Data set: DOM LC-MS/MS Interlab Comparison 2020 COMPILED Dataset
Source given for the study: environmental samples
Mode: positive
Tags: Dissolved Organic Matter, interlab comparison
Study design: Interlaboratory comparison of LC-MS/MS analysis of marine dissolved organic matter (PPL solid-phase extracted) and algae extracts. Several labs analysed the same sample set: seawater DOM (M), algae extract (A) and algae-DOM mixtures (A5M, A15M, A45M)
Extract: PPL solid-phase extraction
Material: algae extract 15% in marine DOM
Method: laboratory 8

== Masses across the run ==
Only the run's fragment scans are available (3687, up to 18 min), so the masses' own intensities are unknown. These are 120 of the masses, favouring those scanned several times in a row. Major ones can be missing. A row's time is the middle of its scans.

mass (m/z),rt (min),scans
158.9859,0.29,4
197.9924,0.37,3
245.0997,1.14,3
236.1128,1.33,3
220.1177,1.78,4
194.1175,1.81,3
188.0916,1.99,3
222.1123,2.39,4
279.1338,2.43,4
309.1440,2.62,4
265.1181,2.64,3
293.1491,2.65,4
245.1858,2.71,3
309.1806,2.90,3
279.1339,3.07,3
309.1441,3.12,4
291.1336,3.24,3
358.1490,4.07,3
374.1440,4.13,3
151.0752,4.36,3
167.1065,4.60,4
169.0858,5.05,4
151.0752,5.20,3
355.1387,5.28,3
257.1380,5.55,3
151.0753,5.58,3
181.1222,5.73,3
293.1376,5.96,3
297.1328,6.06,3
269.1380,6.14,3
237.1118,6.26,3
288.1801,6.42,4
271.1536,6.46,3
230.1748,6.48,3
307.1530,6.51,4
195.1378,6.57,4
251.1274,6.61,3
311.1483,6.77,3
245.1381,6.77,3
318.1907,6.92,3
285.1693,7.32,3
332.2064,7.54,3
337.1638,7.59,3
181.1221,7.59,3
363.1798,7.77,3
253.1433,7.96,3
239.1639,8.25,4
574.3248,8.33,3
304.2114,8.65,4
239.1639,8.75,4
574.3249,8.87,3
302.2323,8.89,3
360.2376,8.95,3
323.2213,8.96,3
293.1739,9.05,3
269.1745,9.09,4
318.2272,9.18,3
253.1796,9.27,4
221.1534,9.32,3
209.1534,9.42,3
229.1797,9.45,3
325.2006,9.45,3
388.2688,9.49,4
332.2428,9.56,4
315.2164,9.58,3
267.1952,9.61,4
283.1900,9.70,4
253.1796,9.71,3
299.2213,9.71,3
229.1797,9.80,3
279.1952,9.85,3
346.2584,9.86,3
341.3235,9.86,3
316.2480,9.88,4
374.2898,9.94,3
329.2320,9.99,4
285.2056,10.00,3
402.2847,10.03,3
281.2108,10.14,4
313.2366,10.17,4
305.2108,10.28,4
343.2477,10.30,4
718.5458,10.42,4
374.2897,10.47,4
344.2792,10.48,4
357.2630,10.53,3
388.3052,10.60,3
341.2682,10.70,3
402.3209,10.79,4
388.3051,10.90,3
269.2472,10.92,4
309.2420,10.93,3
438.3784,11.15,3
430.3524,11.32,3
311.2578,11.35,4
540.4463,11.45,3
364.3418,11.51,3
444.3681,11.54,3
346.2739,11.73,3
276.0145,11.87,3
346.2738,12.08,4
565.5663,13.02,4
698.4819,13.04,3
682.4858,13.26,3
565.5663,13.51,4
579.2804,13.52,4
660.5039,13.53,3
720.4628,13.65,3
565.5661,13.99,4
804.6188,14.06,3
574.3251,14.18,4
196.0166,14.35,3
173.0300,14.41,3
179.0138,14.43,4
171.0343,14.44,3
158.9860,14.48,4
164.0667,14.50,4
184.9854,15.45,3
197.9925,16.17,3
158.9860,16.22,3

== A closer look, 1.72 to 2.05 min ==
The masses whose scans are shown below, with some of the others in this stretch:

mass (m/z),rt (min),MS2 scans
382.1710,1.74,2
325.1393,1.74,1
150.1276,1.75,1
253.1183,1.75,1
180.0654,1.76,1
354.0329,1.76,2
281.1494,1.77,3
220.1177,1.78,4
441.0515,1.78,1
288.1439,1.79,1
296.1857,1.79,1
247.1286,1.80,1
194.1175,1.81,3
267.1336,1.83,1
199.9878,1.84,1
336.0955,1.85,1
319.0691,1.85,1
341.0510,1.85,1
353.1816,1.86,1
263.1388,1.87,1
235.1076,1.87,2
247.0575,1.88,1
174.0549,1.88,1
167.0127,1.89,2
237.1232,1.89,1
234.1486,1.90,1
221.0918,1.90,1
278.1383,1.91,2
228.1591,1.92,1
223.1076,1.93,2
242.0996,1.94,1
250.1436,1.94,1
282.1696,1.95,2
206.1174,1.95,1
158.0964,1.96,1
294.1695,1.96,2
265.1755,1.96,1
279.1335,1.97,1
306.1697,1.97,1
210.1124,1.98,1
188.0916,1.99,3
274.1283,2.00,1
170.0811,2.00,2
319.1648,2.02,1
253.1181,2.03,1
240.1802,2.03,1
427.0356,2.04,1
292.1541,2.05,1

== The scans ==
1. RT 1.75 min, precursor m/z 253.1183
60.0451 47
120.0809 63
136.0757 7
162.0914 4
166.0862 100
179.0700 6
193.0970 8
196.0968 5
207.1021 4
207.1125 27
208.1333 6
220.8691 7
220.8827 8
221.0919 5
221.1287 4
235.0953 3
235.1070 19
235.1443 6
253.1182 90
[M+H]+ of C12H16N2O4; a weak lead is Ser-phe, NC(CO)C(=O)NC(Cc1ccccc1)C(=O)O or something close to it. Confidence 0.63.
Annotated peaks: 253.1182 C12H17N2O4+ precursor; 221.0919 C11H13N2O3+; 207.1125 C11H15N2O2+; 196.0968 C10H14NO3+; 193.0970 C10H13N2O2+; 179.0700 C10H11O3+; 166.0862 C9H12NO2+; 162.0914 C10H12NO+; 136.0757 C8H10NO+; 120.0809 C8H10N+; 60.0451 C2H6NO+

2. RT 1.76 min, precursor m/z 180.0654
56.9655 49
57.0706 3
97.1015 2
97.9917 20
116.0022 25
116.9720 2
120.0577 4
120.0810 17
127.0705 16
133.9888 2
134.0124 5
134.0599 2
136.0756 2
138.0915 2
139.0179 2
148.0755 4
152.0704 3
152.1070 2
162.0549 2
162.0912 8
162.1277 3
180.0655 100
Ion formula probably C9H10NO3+. This spectrum alone may not be enough to confirm it.

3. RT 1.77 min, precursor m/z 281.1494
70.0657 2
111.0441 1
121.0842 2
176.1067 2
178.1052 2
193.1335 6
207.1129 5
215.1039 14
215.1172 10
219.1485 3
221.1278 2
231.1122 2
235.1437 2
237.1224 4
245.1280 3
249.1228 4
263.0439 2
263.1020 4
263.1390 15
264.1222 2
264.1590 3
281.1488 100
Ion C14H21N2O4+, likely [M+H]+ of C14H20N2O4; structure open. Confidence 0.81.
Annotated peaks: 281.1488 C14H21N2O4+ precursor; 263.1390 C14H19N2O3+; 249.1228 C13H17N2O3+; 245.1280 C14H17N2O2+; 235.1437 C13H19N2O2+; 231.1122 C13H15N2O2+; 215.1039 C9H15N2O4+; 207.1129 C11H15N2O2+; 193.1335 C11H17N2O+; 176.1067 C11H14NO+; 111.0441 C6H7O2+; 70.0657 C4H8N+
Possible structures for C14H20N2O4 [M+H]+ (probability): NCCCC(NC(Cc1ccccc1)C(=O)O)C(=O)O, p=26%; 2-(5-aminopentanoylamino)-3-(4-hydroxyphenyl)propanoic acid, NCCCCC(=O)NC(Cc1ccc(O)cc1)C(=O)O, p=4%; something else, p=70%

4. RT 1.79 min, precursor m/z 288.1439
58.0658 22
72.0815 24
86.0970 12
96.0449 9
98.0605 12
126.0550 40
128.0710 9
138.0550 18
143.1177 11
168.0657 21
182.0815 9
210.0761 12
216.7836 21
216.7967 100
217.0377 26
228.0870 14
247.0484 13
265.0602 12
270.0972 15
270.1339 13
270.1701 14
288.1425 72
Ion formula probably C13H22NO6+. This ion alone may not settle the call.

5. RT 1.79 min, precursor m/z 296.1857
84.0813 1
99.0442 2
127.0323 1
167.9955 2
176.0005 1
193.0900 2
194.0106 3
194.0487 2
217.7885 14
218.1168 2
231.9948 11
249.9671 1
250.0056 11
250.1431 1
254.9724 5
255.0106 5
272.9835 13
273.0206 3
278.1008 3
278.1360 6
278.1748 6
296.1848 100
Ion formula probably C16H26NO4+. A better scan would help confirm this.

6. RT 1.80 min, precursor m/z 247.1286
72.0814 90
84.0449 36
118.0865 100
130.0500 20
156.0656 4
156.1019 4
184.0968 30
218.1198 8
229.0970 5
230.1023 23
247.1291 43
Likely gamma-glutamylvaline, CC(C)C(NC(=O)CCC(N)C(=O)O)C(=O)O (C10H18N2O5, [M+H]+). Confidence 0.70. Class: Carboxylic acids and derivatives.
Annotated peaks: 247.1291 C10H19N2O5+ precursor; 230.1023 C10H16NO5+; 184.0968 C9H14NO3+; 156.1019 C8H14NO2+; 156.0656 C7H10NO3+; 130.0500 C5H8NO3+ from *C(=O)CCC(N)C(=O)O; 118.0865 C5H12NO2+ from *NC(C(=O)O)C(C)C; 84.0449 C4H6NO+; 72.0814 C4H10N+ valine immonium
Possible structures for C10H18N2O5 [M+H]+ (probability): gamma-glutamylvaline, CC(C)C(NC(=O)CCC(N)C(=O)O)C(=O)O, p=70%; 2-amino-5-[[(1S)-1-carboxybutyl]amino]-5-oxopentanoic acid, CCCC(NC(=O)CCC(N)C(=O)O)C(=O)O, p=4%; something else, p=26%

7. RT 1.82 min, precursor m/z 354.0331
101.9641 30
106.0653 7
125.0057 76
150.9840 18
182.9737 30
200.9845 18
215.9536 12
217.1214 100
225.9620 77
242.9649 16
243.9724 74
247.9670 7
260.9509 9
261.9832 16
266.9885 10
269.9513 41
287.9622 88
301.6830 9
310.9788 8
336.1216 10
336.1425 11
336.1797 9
Likely inorganic or metal-containing ion. Confidence 0.80.

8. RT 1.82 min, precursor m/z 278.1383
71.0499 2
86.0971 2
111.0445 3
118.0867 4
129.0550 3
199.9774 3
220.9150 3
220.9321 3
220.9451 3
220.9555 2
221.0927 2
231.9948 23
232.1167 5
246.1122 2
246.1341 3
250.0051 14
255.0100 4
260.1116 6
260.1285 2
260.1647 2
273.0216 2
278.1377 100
Composition C15H20NO4+; not identified further. A better scan would help confirm this.

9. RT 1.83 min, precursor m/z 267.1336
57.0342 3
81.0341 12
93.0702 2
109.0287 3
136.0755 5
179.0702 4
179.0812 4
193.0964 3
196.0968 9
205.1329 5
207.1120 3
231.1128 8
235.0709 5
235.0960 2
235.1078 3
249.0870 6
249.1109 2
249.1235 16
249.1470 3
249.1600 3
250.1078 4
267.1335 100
Ion C13H19N2O4+, likely [M+H]+ of C13H18N2O4; structure open. Confidence 0.72.
Annotated peaks: 267.1335 C13H19N2O4+ precursor; 250.1078 C13H16NO4+; 249.1235 C13H17N2O3+; 235.1078 C12H15N2O3+; 231.1128 C13H15N2O2+; 196.0968 C10H14NO3+; 179.0812 C9H11N2O2+; 179.0702 C10H11O3+; 136.0755 C8H10NO+; 109.0287 C6H5O2+; 93.0702 C7H9+; 81.0341 C5H5O+; 57.0342 C3H5O+
Possible structures for C13H18N2O4 [M+H]+ (probability): 2-(4-aminobutanoylamino)-3-(4-hydroxyphenyl)propanoic acid, NCCCC(=O)NC(Cc1ccc(O)cc1)C(=O)O, p=19%; CC(CC(N)=O)NC(Cc1ccc(O)cc1)C(=O)O, p=10%; jenamidine B, CC(=CC(C)O)C1=CC(=O)N2CCCC(=O)C2(O)N1, p=4%; something else, p=67%

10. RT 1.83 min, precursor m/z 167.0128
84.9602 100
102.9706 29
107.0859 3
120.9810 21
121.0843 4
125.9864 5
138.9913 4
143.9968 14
Likely inorganic or metal-containing ion. Confidence 0.80.

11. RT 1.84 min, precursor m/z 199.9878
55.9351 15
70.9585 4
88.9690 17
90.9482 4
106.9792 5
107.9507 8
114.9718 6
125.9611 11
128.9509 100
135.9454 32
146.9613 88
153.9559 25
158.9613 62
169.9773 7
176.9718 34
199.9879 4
Likely inorganic or metal-containing ion. Confidence 0.80.

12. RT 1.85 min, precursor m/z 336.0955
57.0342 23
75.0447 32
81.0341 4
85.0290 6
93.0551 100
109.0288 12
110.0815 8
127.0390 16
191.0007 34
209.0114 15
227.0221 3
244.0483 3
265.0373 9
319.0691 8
[M+NH4]+ of C9H18O10S; a weak lead is O=S(=O)(O)CC1OC(OCC(O)CO)C(O)C(O)C1O or something close to it. Confidence 0.52.
Annotated peaks: 319.0691 C9H19O10S+; 265.0373 C9H13O7S+; 209.0114 C6H9O6S+; 191.0007 C6H7O5S+; 127.0390 C6H7O3+; 109.0288 C6H5O2+; 93.0551 C3H9O3+; 85.0290 C4H5O2+; 75.0447 C3H7O2+; 57.0342 C3H5O+
Possible structures for C9H18O10S [M+NH4]+ (probability): O=S(=O)(O)CC1OC(OCC(O)CO)C(O)C(O)C1O, p=40%; O=S(=O)(O)CC1OC(OC(CO)CO)C(O)C(O)C1O, p=9%; something else, p=51%

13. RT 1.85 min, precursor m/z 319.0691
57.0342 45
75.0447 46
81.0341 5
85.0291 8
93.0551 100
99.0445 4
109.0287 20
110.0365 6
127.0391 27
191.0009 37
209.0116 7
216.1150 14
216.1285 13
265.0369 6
Elutes with scan 12, and together they fit one molecule, C9H18O10S, as [M+NH4]+ there and [M+H]+ here. [M+H]+ of C9H18O10S; a weak lead is O=S(=O)(O)CC1OC(OCC(O)CO)C(O)C(O)C1O or something close to it. Confidence 0.52. Class: Glycerolipids.
Annotated peaks: 209.0116 C6H9O6S+; 191.0009 C6H7O5S+; 127.0391 C6H7O3+; 109.0287 C6H5O2+; 99.0445 C5H7O2+; 93.0551 C3H9O3+; 85.0291 C4H5O2+; 81.0341 C5H5O+; 75.0447 C3H7O2+; 57.0342 C3H5O+
Possible structures for C9H18O10S [M+H]+ (probability): O=S(=O)(O)CC1OC(OCC(O)CO)C(O)C(O)C1O, p=30%; O=S(=O)(O)CC1OC(OC(CO)CO)C(O)C(O)C1O, p=12%; something else, p=58%

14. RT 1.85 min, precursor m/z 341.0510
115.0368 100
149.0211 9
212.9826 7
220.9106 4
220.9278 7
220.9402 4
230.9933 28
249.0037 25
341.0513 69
Comes out with scan 12, and together they fit one molecule, C9H18O10S, as [M+NH4]+ there and [M+Na]+ here. [M+Na]+ of C9H18O10S; a weak lead is O=S(=O)(O)CC1OC(OCC(O)CO)C(O)C(O)C1O or something close to it. Confidence 0.52. Class: Glycerolipids.
Annotated peaks: 341.0513 C9H18NaO10S+ precursor; 249.0037 C6H10NaO7S+; 115.0368 C3H8NaO3+
Possible structures for C9H18O10S [M+Na]+ (probability): O=S(=O)(O)CC1OC(OCC(O)CO)C(O)C(O)C1O, p=40%; O=S(=O)(O)CC1OC(OC(CO)CO)C(O)C(O)C1O, p=13%; something else, p=47%

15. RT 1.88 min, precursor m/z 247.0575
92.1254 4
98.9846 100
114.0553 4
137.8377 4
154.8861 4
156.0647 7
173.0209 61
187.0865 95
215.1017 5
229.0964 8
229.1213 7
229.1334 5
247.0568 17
Ion C6H16O8P+, likely [M+H]+ of C6H15O8P; structure open. Confidence 0.85.
Annotated peaks: 247.0568 C6H16O8P+ precursor; 173.0209 C3H10O6P+; 98.9846 H4O4P+
Possible structures for C6H15O8P [M+H]+ (probability): glycero-3-phospho-(1'-glycerol), O=P(O)(OCC(O)CO)OCC(O)CO, p=38%; bis(1,3-dihydroxypropan-2-yl) hydrogen phosphate, O=P(O)(OC(CO)CO)OC(CO)CO, p=5%; something else, p=57%

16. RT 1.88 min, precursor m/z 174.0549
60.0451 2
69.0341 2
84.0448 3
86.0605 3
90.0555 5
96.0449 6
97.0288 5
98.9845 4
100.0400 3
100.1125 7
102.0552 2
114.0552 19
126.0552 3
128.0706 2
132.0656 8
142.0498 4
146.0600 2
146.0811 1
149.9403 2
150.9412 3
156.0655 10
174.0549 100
Composition C10H8NO2+; not identified further.

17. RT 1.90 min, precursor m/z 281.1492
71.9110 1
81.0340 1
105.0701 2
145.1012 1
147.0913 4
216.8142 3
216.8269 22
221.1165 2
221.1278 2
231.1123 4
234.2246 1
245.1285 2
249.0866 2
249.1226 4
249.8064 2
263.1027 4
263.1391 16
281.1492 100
Composition C14H21N2O4+; not identified further. A better scan would help confirm this.

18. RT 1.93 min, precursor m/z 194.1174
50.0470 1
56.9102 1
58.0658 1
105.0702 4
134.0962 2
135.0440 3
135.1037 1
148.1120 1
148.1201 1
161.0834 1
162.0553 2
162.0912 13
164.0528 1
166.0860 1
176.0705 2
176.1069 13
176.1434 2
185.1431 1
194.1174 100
Ion C11H16NO2+, likely [M+H]+ of C11H15NO2; structure open. Confidence 0.75.
Annotated peaks: 194.1174 C11H16NO2+ precursor; 176.1069 C11H14NO+; 166.0860 C9H12NO2+; 162.0912 C10H12NO+; 148.1120 C10H14N+; 135.0440 C8H7O2+; 134.0962 C9H12N+; 105.0702 C8H9+; 58.0658 C3H8N+

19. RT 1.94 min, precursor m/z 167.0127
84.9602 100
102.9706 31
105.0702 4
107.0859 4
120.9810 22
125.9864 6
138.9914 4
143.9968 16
Likely inorganic or metal-containing ion. Confidence 0.80.

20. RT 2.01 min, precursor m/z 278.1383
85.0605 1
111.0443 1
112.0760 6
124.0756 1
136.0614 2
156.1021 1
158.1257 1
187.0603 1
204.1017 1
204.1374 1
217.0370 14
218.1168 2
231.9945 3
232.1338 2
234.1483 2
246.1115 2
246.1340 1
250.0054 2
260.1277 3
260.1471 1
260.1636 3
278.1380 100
Ion formula probably C15H20NO4+.

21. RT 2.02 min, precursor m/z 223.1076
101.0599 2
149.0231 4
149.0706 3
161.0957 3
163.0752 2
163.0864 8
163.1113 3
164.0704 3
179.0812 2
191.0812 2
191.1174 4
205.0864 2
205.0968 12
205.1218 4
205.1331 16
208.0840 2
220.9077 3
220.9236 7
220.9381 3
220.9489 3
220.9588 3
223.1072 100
Ion C11H15N2O3+, likely [M+H]+ of C11H14N2O3; structure open.

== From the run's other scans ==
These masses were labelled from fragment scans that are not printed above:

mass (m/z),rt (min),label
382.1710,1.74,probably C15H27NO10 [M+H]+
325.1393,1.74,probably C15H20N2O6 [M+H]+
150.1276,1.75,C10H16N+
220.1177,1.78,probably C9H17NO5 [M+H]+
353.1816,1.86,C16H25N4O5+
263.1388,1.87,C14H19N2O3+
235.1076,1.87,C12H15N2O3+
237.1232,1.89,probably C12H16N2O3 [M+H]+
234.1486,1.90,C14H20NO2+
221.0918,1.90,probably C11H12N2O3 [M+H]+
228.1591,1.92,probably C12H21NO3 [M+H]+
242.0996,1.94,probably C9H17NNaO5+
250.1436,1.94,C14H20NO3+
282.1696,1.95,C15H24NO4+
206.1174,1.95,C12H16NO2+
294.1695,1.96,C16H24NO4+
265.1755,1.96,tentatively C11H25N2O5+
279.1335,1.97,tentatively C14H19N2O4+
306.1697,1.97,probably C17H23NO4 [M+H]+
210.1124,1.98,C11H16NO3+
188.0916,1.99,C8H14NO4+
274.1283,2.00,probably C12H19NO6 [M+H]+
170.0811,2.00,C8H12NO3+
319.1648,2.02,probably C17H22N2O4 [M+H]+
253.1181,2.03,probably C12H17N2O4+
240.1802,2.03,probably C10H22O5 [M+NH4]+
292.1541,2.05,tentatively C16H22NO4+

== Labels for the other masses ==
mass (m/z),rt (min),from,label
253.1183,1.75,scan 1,"tentatively Ser-phe or an isomer, C12H16N2O4 [M+H]+"
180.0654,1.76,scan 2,tentatively C9H10NO3+
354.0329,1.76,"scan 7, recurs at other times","probably an inorganic or metal-containing ion (perhaps background, or a peak's tail)"
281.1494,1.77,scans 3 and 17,probably C14H20N2O4 [M+H]+
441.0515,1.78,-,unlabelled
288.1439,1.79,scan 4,tentatively C13H22NO6+
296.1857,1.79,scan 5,tentatively C16H26NO4+
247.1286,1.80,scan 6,"likely gamma-glutamylvaline, C10H18N2O5 [M+H]+"
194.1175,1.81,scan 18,probably C11H15NO2 [M+H]+
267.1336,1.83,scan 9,probably C13H18N2O4 [M+H]+
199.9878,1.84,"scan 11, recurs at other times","probably an inorganic or metal-containing ion (perhaps background, or a peak's tail)"
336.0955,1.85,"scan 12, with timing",probably [M+NH4]+ of the molecule that gives 319.0691 (tentatively O=S(=O)(O)CC1OC(OCC(O)CO)C(O)C(O)C1O or an isomer)
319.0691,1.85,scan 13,"tentatively O=S(=O)(O)CC1OC(OCC(O)CO)C(O)C(O)C1O or an isomer, C9H18O10S [M+H]+"
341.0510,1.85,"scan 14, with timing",probably [M+Na]+ of the molecule that gives 319.0691 (tentatively O=S(=O)(O)CC1OC(OCC(O)CO)C(O)C(O)C1O or an isomer)
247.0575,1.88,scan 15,probably C6H15O8P [M+H]+
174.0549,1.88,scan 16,probably C10H8NO2+
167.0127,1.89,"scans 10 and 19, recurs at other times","probably an inorganic or metal-containing ion (perhaps background, or a peak's tail)"
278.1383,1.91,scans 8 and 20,probably C15H20NO4+
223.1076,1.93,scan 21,probably C11H14N2O3 [M+H]+
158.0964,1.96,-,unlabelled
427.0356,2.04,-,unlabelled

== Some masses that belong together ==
- At 1.85 min, 3 masses probably come from one molecule, tentatively O=S(=O)(O)CC1OC(OCC(O)CO)C(O)C(O)C1O or an isomer (C9H18O10S): 319.0691 [M+H]+, 341.0510 [M+Na]+ and 336.0955 [M+NH4]+.